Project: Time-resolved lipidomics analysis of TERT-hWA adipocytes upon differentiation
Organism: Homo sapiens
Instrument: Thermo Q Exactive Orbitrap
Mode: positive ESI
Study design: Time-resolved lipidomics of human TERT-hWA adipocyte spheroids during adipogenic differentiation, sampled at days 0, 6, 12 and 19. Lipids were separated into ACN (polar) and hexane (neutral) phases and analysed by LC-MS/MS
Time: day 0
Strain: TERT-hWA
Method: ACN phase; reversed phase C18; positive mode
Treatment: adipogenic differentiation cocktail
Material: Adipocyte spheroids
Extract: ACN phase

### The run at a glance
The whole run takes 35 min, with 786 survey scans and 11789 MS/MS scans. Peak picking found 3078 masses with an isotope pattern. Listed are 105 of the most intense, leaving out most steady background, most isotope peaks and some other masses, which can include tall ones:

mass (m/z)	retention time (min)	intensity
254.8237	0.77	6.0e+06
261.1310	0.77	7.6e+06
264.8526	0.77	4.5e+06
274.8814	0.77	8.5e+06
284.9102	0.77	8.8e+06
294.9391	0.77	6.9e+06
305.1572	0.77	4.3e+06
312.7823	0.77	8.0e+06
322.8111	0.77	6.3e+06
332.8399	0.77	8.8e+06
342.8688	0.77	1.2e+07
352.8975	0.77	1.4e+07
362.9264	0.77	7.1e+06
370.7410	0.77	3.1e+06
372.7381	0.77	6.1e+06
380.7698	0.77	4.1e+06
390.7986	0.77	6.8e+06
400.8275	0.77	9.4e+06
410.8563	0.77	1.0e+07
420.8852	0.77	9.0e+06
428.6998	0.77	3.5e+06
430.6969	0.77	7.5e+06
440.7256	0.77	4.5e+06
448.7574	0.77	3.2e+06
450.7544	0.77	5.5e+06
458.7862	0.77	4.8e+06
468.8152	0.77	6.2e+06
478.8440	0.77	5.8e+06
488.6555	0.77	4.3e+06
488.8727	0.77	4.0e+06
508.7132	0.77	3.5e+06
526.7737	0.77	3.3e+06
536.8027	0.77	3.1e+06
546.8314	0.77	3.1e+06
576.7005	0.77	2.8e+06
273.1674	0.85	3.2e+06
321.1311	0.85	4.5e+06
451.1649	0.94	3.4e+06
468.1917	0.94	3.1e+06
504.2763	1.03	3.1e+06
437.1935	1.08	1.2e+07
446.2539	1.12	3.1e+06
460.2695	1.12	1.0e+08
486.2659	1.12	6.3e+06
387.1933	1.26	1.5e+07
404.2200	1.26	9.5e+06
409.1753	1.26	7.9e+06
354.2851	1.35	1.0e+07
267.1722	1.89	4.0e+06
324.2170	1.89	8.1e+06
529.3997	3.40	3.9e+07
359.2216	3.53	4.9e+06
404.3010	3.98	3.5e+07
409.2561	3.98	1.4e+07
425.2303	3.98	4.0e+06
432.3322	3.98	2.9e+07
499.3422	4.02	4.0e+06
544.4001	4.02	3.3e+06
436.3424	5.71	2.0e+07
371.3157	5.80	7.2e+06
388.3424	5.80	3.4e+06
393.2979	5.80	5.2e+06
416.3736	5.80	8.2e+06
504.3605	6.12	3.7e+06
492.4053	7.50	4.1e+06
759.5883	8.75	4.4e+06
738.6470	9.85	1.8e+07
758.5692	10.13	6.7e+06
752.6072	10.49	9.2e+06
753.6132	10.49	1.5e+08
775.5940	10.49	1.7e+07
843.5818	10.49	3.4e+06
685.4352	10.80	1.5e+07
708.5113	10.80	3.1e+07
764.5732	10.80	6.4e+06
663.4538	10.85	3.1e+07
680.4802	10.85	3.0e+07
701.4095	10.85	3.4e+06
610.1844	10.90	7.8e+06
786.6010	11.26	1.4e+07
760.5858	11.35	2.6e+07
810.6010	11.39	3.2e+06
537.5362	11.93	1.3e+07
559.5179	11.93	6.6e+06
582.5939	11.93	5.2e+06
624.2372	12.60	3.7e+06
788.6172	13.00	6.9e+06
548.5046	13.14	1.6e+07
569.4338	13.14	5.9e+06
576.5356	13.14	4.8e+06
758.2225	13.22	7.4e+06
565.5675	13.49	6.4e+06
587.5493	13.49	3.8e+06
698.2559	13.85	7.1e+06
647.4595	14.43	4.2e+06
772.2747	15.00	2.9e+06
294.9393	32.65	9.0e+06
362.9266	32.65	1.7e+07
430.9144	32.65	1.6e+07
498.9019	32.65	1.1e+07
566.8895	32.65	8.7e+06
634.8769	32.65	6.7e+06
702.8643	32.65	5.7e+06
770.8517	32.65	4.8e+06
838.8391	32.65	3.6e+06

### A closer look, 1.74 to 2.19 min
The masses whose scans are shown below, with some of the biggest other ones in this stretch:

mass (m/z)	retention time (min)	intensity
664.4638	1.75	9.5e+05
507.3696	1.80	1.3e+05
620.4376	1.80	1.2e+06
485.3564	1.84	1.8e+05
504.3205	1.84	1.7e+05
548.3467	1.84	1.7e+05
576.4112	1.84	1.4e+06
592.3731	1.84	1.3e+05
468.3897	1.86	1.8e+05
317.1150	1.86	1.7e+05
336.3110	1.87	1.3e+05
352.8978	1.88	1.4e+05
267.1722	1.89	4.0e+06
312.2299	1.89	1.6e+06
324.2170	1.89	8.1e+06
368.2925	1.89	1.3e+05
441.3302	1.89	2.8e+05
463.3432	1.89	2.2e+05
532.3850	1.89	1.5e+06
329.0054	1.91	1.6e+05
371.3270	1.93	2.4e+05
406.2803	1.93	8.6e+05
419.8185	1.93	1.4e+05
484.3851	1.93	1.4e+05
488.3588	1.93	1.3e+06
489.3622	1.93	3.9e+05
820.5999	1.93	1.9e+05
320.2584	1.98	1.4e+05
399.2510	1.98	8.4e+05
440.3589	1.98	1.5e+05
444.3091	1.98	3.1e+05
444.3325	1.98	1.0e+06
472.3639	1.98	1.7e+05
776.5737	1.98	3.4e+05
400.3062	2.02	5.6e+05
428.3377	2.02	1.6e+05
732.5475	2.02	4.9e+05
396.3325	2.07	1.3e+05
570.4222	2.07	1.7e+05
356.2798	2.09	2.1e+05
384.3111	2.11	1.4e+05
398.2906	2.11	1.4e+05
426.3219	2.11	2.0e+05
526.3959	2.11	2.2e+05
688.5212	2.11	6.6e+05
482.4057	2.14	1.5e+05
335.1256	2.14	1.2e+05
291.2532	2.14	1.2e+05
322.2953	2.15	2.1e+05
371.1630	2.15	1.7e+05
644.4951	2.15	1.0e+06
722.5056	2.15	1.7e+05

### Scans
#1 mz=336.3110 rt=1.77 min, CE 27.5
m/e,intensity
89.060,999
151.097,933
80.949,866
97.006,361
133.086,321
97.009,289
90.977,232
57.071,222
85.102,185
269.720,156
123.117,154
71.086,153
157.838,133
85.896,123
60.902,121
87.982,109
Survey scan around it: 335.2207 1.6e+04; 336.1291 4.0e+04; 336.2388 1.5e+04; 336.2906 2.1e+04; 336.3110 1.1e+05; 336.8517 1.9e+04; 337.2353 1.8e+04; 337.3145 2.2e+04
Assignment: [M+NH4]+ of C18H38O4; a weak lead is Triethylene Glycol Monododecyl Ether, CCCCCCCCCCCCOCCOCCOCCO or something close to it. This scan alone may not settle the call.
Annotated peaks: 151.097 C6H15O4+; 123.117 C9H15+; 85.102 C6H13+; 71.086 C5H11+; 57.071 C4H9+

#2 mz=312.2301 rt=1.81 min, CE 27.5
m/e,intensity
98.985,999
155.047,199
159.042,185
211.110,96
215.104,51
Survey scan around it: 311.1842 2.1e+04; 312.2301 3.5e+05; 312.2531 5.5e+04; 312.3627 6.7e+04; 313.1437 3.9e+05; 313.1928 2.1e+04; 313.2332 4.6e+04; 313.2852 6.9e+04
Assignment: Likely formula C14H31O4P ([M+NH4]+, ion C14H35NO4P+).
Structure candidates for C14H31O4P [M+NH4]+, most likely first: dibutyl hexyl phosphate, CCCCCCOP(=O)(OCCCC)OCCCC 0.11; butyl ethyl octyl phosphate, CCCCCCCCOP(=O)(OCC)OCCCC 0.04; not listed 0.85
Annotated peaks: 211.110 C8H20O4P+; 155.047 C4H12O4P+; 98.985 H4O4P+

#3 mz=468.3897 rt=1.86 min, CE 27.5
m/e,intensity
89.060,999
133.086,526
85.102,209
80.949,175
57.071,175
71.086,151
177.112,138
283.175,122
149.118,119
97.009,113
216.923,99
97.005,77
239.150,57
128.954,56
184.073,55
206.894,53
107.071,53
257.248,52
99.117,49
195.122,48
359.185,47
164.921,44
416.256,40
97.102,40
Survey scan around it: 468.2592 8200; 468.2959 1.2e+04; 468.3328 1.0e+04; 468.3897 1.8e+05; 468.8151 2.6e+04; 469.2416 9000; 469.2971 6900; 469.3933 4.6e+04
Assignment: [M+NH4]+ of C24H50O7; a weak lead is Hexaethylene glycol monododecyl ether, CCCCCCCCCCCCOCCOCCOCCOCCOCCOCCO or something close to it.
Structure candidates for C24H50O7 [M+NH4]+, most likely first: Hexaethylene glycol monododecyl ether, CCCCCCCCCCCCOCCOCCOCCOCCOCCOCCO 0.28; CCCCCCCCCCC(C)OCCOCCOCCOCCOCCOCCO (in silico) 0.03; not listed 0.69
Annotated peaks: 283.175 C12H27O7+; 257.248 C16H33O2+; 239.150 C10H23O6+; 195.122 C8H19O5+; 149.118 C7H17O3+; 107.071 C4H11O3+; 99.117 C7H15+; 97.102 C7H13+; 85.102 C6H13+; 71.086 C5H11+; 57.071 C4H9+

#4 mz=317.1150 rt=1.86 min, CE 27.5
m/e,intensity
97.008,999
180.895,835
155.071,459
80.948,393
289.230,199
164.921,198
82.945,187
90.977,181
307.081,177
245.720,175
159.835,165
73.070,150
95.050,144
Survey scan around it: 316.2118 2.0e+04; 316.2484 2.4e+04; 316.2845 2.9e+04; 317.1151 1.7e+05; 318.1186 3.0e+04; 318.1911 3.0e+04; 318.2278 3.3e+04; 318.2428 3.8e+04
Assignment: Composition C16H22KO4+; not identified further. Another ion of the same compound would help confirm this. Some main peaks are unassigned, so the spectrum may be mixed.

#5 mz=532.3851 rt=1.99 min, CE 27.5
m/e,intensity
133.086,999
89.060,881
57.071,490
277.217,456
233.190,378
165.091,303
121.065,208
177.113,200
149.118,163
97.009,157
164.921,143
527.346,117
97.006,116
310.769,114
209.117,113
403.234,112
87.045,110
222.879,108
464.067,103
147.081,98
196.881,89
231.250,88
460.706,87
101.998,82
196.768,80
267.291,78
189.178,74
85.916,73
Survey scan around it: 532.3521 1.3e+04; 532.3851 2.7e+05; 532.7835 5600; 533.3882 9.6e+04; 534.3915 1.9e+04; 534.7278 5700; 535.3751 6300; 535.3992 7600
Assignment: Likely CC(C)(C)CC(C)(C)c1ccc(OCCOCCOCCOCCOCCOCCOCCO)cc1 (C28H50O8, [M+NH4]+).
Structure candidates for C28H50O8 [M+NH4]+, most likely first: CC(C)(C)CC(C)(C)c1ccc(OCCOCCOCCOCCOCCOCCOCCO)cc1 0.75; not listed 0.25
Annotated peaks: 403.234 C20H35O8+; 277.217 C18H29O2+; 233.190 C16H25O+; 209.117 C12H17O3+; 165.091 C10H13O2+; 149.118 C7H17O3+; 147.081 C10H11O+; 121.065 C8H9O+; 87.045 C4H7O2+; 57.071 C4H9+

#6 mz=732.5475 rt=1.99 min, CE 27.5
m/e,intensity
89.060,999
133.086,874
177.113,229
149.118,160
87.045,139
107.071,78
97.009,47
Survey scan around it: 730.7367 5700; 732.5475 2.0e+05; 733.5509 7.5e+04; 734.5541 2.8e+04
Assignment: Likely formula C36H74O13 ([M+NH4]+, ion C36H78NO13+).
Structure candidates for C36H74O13 [M+NH4]+, most likely first: CCCCCCCCCCCCOCCOCCOCCOCCOCCOCCOCCOCCOCCOCCOCCOCCO 0.50; not listed 0.50
Annotated peaks: 177.113 C8H17O4+; 149.118 C7H17O3+; 133.086 C6H13O3+; 107.071 C4H11O3+; 89.060 C4H9O2+; 87.045 C4H7O2+

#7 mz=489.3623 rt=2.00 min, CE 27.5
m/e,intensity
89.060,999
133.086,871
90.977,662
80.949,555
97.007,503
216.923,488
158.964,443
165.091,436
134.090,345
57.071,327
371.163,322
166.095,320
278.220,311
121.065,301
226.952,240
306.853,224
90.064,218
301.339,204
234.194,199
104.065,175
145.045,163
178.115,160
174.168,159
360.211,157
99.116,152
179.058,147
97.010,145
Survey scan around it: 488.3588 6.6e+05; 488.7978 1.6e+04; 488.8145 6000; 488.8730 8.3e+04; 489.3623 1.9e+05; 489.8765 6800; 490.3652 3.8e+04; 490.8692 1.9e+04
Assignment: Composition C26H50NO7+; not identified further. The selected precursor is its M+1 isotope peak.

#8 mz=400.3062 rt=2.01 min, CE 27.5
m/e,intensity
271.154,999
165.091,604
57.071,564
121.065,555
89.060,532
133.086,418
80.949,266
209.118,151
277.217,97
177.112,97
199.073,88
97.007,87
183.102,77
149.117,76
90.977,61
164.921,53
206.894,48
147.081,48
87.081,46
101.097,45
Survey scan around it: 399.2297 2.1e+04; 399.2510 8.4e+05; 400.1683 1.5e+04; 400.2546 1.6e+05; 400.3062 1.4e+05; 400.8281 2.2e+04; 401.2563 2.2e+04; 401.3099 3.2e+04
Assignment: Likely Triton X-45(n=4), CC(C)(C)CC(C)(C)c1ccc(OCCOCCOCCOCCO)cc1 (C22H38O5, [M+NH4]+). The spectrum may be mixed.
Structure candidates for C22H38O5 [M+NH4]+, most likely first: Triton X-45(n=4), CC(C)(C)CC(C)(C)c1ccc(OCCOCCOCCOCCO)cc1 0.78; not listed 0.22
Annotated peaks: 271.154 C14H23O5+; 209.118 C12H17O3+; 183.102 C10H15O3+; 165.091 C10H13O2+; 149.117 C7H17O3+; 147.081 C10H11O+; 121.065 C8H9O+; 101.097 C6H13O+; 87.081 C5H11O+; 57.071 C4H9+

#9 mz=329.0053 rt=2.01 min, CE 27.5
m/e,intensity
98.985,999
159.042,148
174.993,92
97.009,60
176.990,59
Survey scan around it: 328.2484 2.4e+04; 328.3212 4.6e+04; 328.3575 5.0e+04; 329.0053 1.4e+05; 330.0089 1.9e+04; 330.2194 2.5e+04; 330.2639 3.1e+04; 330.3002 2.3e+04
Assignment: Composition C9H19Cl3O4P+; not identified further. The selected precursor is its M+2 isotope peak.

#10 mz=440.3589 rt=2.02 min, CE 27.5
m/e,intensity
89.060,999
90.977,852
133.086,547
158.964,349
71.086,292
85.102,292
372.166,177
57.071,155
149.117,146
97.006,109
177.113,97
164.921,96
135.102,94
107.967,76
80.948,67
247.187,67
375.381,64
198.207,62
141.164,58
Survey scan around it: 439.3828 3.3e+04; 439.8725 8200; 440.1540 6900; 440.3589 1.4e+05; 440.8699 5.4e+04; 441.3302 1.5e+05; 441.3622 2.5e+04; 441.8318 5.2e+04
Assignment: [M+NH4]+ of C22H46O7; a weak lead is CCCCCCCCCCOCCOCCOCCOCCOCCOCCO or something close to it. Likely class: Organooxygen compounds.
Annotated peaks: 177.113 C8H17O4+; 149.117 C7H17O3+; 141.164 C10H21+; 135.102 C6H15O3+; 133.086 C6H13O3+; 89.060 C4H9O2+; 85.102 C6H13+; 71.086 C5H11+; 57.071 C4H9+

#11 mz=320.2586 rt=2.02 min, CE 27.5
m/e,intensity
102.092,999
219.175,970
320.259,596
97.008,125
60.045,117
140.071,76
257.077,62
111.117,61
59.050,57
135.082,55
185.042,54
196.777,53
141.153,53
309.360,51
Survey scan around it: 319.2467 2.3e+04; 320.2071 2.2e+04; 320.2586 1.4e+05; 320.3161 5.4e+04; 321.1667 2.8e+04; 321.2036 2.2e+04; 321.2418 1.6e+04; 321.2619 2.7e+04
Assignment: Likely formula C20H33NO2 ([M+H]+, ion C20H34NO2+).
Structure candidates for C20H33NO2 [M+H]+, most likely first: 1-[(3,5-ditert-butyl-2-hydroxyphenyl)methyl]piperidin-3-ol, CC(C)(C)c1cc(CN2CCCC(O)C2)c(O)c(C(C)(C)C)c1 0.26; CC(C)(C)c1cc(CN2CCCC2CO)c(O)c(C(C)(C)C)c1 0.05; 1-[(3,5-ditert-butyl-4-hydroxyphenyl)methyl]piperidin-4-ol, CC(C)(C)c1cc(CN2CCC(O)CC2)cc(C(C)(C)C)c1O 0.04; not listed 0.65
Annotated peaks: 320.259 C20H34NO2+ precursor; 219.175 C15H23O+; 140.071 C7H10NO2+; 135.082 C9H11O+; 111.117 C8H15+; 102.092 C5H12NO+; 60.045 C2H6NO+; 59.050 C3H7O+

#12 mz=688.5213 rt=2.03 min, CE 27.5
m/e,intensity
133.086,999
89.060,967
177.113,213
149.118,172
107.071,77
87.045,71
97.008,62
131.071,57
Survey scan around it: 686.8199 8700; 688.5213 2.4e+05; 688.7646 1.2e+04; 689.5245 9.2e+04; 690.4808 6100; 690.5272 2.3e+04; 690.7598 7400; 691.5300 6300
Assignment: Likely formula C34H70O12 ([M+NH4]+, ion C34H74NO12+).
Structure candidates for C34H70O12 [M+NH4]+, most likely first: CCCCCCCCCCCCOCCOCCOCCOCCOCCOCCOCCOCCOCCOCCOCCO 0.36; CCCCCCCCCCC(C)OCCOCCOCCOCCOCCOCCOCCOCCOCCOCCOCCO (in silico) 0.04; not listed 0.60
Annotated peaks: 177.113 C8H17O4+; 149.118 C7H17O3+; 133.086 C6H13O3+; 131.071 C6H11O3+; 107.071 C4H11O3+; 89.060 C4H9O2+; 87.045 C4H7O2+

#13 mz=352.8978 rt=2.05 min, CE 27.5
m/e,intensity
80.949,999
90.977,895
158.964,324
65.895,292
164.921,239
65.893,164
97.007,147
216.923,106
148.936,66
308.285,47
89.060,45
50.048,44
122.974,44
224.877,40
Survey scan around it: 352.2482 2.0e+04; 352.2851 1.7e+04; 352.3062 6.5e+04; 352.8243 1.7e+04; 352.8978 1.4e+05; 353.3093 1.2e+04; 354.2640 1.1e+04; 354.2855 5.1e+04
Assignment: Reads as inorganic or metal-containing ion.

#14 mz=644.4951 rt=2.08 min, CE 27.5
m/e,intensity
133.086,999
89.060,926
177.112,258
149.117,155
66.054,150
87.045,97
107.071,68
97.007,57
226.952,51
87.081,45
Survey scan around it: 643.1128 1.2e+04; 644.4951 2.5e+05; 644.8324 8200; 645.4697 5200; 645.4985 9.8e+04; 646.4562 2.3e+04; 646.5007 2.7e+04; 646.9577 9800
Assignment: Likely formula C32H66O11 ([M+NH4]+, ion C32H70NO11+).
Structure candidates for C32H66O11 [M+NH4]+, most likely first: CCCCCCCCCCCCOCCOCCOCCOCCOCCOCCOCCOCCOCCOCCO 0.37; CC(C)CC(C)CC(CC(C)C)OCCOCCOCCOCCOCCOCCOCCOCCOCCOCCO 0.06; CCCCCCCCCCC(C)OCCOCCOCCOCCOCCOCCOCCOCCOCCOCCO (in silico) 0.04; not listed 0.53
Annotated peaks: 177.112 C8H17O4+; 149.117 C7H17O3+; 133.086 C6H13O3+; 107.071 C4H11O3+; 89.060 C4H9O2+; 87.081 C5H11O+; 87.045 C4H7O2+

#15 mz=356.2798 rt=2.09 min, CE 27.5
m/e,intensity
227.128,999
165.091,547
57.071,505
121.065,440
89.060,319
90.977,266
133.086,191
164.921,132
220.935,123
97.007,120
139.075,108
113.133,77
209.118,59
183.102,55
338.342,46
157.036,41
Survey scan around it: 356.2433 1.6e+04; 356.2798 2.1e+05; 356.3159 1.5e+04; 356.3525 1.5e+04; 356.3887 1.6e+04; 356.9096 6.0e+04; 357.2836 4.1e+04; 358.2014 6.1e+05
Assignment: Likely CC(C)(C)CC(C)(C)c1ccc(OCCOCCOCCO)cc1 (C20H34O4, [M+NH4]+).
Structure candidates for C20H34O4 [M+NH4]+, most likely first: CC(C)(C)CC(C)(C)c1ccc(OCCOCCOCCO)cc1 0.71; not listed 0.29
Annotated peaks: 227.128 C12H19O4+; 183.102 C10H15O3+; 165.091 C10H13O2+; 139.075 C8H11O2+; 121.065 C8H9O+; 113.133 C8H17+; 57.071 C4H9+

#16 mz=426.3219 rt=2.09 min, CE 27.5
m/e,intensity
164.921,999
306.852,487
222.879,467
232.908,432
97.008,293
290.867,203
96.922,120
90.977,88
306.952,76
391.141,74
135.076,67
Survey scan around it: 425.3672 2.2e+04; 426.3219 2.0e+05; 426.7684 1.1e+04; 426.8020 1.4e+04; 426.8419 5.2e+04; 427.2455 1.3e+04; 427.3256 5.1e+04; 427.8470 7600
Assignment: Composition C24H44NO5+; not identified further. Another ion of the same compound would help confirm this. Some main peaks are unassigned, so the spectrum may be mixed.

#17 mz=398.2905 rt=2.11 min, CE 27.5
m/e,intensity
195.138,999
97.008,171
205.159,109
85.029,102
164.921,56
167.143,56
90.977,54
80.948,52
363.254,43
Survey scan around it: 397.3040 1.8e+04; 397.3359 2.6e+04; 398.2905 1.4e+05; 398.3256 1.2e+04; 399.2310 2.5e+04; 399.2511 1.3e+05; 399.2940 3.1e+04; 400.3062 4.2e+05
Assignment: Composition C22H40NO5+; not identified further. This scan alone may not settle the call.
Annotated peaks: 363.254 C22H35O4+; 205.159 C14H21O+; 195.138 C12H19O2+; 167.143 C11H19O+; 85.029 C4H5O2+

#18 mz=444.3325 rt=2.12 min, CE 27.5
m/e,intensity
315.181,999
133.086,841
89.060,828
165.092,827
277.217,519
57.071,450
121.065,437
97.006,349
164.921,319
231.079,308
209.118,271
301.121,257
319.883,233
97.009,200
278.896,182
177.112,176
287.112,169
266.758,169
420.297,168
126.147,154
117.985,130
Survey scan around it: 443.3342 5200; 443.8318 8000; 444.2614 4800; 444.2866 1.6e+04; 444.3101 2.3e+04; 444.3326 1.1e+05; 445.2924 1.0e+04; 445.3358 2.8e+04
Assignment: Likely formula C24H42O6 ([M+NH4]+, ion C24H46NO6+).
Structure candidates for C24H42O6 [M+NH4]+, most likely first: CC(C)(C)CC(C)(C)c1ccc(OCCOCCOCCOCCOCCO)cc1 0.44; not listed 0.56
Annotated peaks: 315.181 C16H27O6+; 209.118 C12H17O3+; 165.092 C10H13O2+; 121.065 C8H9O+; 57.071 C4H9+

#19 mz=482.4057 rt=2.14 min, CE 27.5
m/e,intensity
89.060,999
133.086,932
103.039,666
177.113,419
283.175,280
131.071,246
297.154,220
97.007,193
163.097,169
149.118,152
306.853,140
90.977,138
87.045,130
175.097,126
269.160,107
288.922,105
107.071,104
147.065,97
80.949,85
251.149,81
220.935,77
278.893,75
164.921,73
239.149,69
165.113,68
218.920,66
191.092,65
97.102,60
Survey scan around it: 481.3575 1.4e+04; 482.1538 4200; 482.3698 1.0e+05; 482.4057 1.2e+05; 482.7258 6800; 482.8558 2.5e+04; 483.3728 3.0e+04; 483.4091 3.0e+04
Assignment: Best ion formula, uncertain: C25H56NO7+. The spectrum may be mixed.
Structure candidates for C25H52O7 [M+NH4]+, most likely first: CCCCCCCCCCCCCOCCOCCOCCOCCOCCOCCO 0.26; CCCCCCCCCCCC(C)OCCOCCOCCOCCOCCOCCO (in silico) 0.03; not listed 0.71
Annotated peaks: 283.175 C12H27O7+; 269.160 C11H25O7+; 251.149 C11H23O6+; 239.149 C10H23O6+; 191.092 C8H15O5+; 175.097 C8H15O4+; 165.113 C7H17O4+; 163.097 C7H15O4+; 149.118 C7H17O3+; 147.065 C6H11O4+; 131.071 C6H11O3+; 107.071 C4H11O3+; 103.039 C4H7O3+; 97.102 C7H13+; 87.045 C4H7O2+

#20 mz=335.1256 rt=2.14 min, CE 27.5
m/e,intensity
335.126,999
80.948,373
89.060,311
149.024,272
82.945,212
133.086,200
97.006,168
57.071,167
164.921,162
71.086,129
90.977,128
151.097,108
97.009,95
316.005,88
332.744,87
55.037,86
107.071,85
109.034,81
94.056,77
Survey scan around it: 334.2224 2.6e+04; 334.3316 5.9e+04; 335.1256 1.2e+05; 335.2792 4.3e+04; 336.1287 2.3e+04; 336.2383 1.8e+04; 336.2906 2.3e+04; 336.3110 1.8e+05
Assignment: Composition C19H20NaO4+; not identified further. Another ion of the same compound would help confirm this.

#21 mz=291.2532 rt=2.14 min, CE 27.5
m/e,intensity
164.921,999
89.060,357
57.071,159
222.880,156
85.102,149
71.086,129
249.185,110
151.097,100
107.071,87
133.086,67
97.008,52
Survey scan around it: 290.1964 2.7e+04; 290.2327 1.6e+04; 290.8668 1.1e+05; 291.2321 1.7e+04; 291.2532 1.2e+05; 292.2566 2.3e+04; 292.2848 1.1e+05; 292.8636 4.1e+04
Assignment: Composition C16H35O4+; not identified further. Some main peaks are unassigned, so the spectrum may be mixed. The spectrum may be mixed.

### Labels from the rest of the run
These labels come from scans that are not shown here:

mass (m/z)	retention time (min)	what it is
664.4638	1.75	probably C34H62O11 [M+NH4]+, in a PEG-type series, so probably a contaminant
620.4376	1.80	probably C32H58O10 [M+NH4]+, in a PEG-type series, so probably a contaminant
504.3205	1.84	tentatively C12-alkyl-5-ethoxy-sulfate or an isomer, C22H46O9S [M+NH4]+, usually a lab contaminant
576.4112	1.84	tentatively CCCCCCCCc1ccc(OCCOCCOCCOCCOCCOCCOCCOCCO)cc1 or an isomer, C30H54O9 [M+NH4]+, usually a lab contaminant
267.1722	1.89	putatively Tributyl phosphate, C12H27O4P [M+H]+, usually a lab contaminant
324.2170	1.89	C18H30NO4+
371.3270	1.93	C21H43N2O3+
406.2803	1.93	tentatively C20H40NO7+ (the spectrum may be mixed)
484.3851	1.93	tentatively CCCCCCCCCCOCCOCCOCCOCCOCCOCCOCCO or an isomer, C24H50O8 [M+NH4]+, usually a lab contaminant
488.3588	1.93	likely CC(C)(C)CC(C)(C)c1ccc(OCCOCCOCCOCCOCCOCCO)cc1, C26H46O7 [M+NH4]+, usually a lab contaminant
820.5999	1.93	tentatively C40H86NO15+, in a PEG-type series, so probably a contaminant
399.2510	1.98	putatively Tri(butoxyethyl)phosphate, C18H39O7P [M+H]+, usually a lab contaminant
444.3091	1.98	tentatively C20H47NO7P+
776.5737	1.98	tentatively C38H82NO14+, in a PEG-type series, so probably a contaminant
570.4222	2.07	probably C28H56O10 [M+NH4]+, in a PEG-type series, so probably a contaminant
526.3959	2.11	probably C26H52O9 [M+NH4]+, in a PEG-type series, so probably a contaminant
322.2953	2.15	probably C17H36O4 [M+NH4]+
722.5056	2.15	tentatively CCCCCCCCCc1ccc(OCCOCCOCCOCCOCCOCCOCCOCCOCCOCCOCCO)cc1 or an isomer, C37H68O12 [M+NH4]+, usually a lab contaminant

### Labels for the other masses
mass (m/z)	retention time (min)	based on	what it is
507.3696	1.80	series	likely a PEG-type polymer or detergent, in a series with steps of C2H4O
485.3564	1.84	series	likely a PEG-type polymer or detergent, in a series with steps of C2H4O
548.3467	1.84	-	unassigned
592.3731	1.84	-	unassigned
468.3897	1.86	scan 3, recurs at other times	tentatively Hexaethylene glycol monododecyl ether or an isomer, C24H50O7 [M+NH4]+, usually a lab contaminant (perhaps background, or a peak's tail)
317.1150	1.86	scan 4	probably C16H22KO4+ (the spectrum may be mixed)
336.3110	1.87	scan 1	tentatively Triethylene Glycol Monododecyl Ether or an isomer, C18H38O4 [M+NH4]+, usually a lab contaminant
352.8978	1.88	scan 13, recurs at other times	probably an inorganic or metal-containing ion (perhaps background, or a peak's tail)
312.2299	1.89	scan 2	probably C14H31O4P [M+NH4]+
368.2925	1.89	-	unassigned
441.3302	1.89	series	likely a PEG-type polymer or detergent, in a series with steps of C2H4O
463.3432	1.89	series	likely a PEG-type polymer or detergent, in a series with steps of C2H4O
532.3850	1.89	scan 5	likely CC(C)(C)CC(C)(C)c1ccc(OCCOCCOCCOCCOCCOCCOCCO)cc1, C28H50O8 [M+NH4]+, usually a lab contaminant
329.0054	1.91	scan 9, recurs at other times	perhaps an isotope peak of C9H19Cl3O4P+ (perhaps background, or a peak's tail)
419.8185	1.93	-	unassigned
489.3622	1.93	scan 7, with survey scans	probably an isotope peak of 488.3588
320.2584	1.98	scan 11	probably C20H33NO2 [M+H]+
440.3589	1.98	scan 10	tentatively CCCCCCCCCCOCCOCCOCCOCCOCCOCCO or an isomer, C22H46O7 [M+NH4]+, usually a lab contaminant
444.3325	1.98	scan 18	probably C24H42O6 [M+NH4]+, in a PEG-type series, so probably a contaminant
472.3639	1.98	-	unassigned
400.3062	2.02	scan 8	likely Triton X-45(n=4), C22H38O5 [M+NH4]+ (the spectrum may be mixed), usually a lab contaminant
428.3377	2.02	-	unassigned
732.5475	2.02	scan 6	probably C36H74O13 [M+NH4]+, in a PEG-type series, so probably a contaminant
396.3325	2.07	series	likely a PEG-type polymer or detergent, in a series with steps of C2H4O
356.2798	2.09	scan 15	likely CC(C)(C)CC(C)(C)c1ccc(OCCOCCOCCO)cc1, C20H34O4 [M+NH4]+, usually a lab contaminant
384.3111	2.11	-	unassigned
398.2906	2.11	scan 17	probably C22H40NO5+
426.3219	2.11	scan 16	probably C24H44NO5+ (the spectrum may be mixed)
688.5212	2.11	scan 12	probably C34H70O12 [M+NH4]+, in a PEG-type series, so probably a contaminant
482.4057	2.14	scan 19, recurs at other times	tentatively C25H56NO7+ (the spectrum may be mixed) (perhaps background, or a peak's tail)
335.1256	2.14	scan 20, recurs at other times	probably C19H20NaO4+ (perhaps background, or a peak's tail)
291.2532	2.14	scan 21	probably C16H35O4+ (the spectrum may be mixed)
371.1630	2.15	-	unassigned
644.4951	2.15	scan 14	probably C32H66O11 [M+NH4]+, in a PEG-type series, so probably a contaminant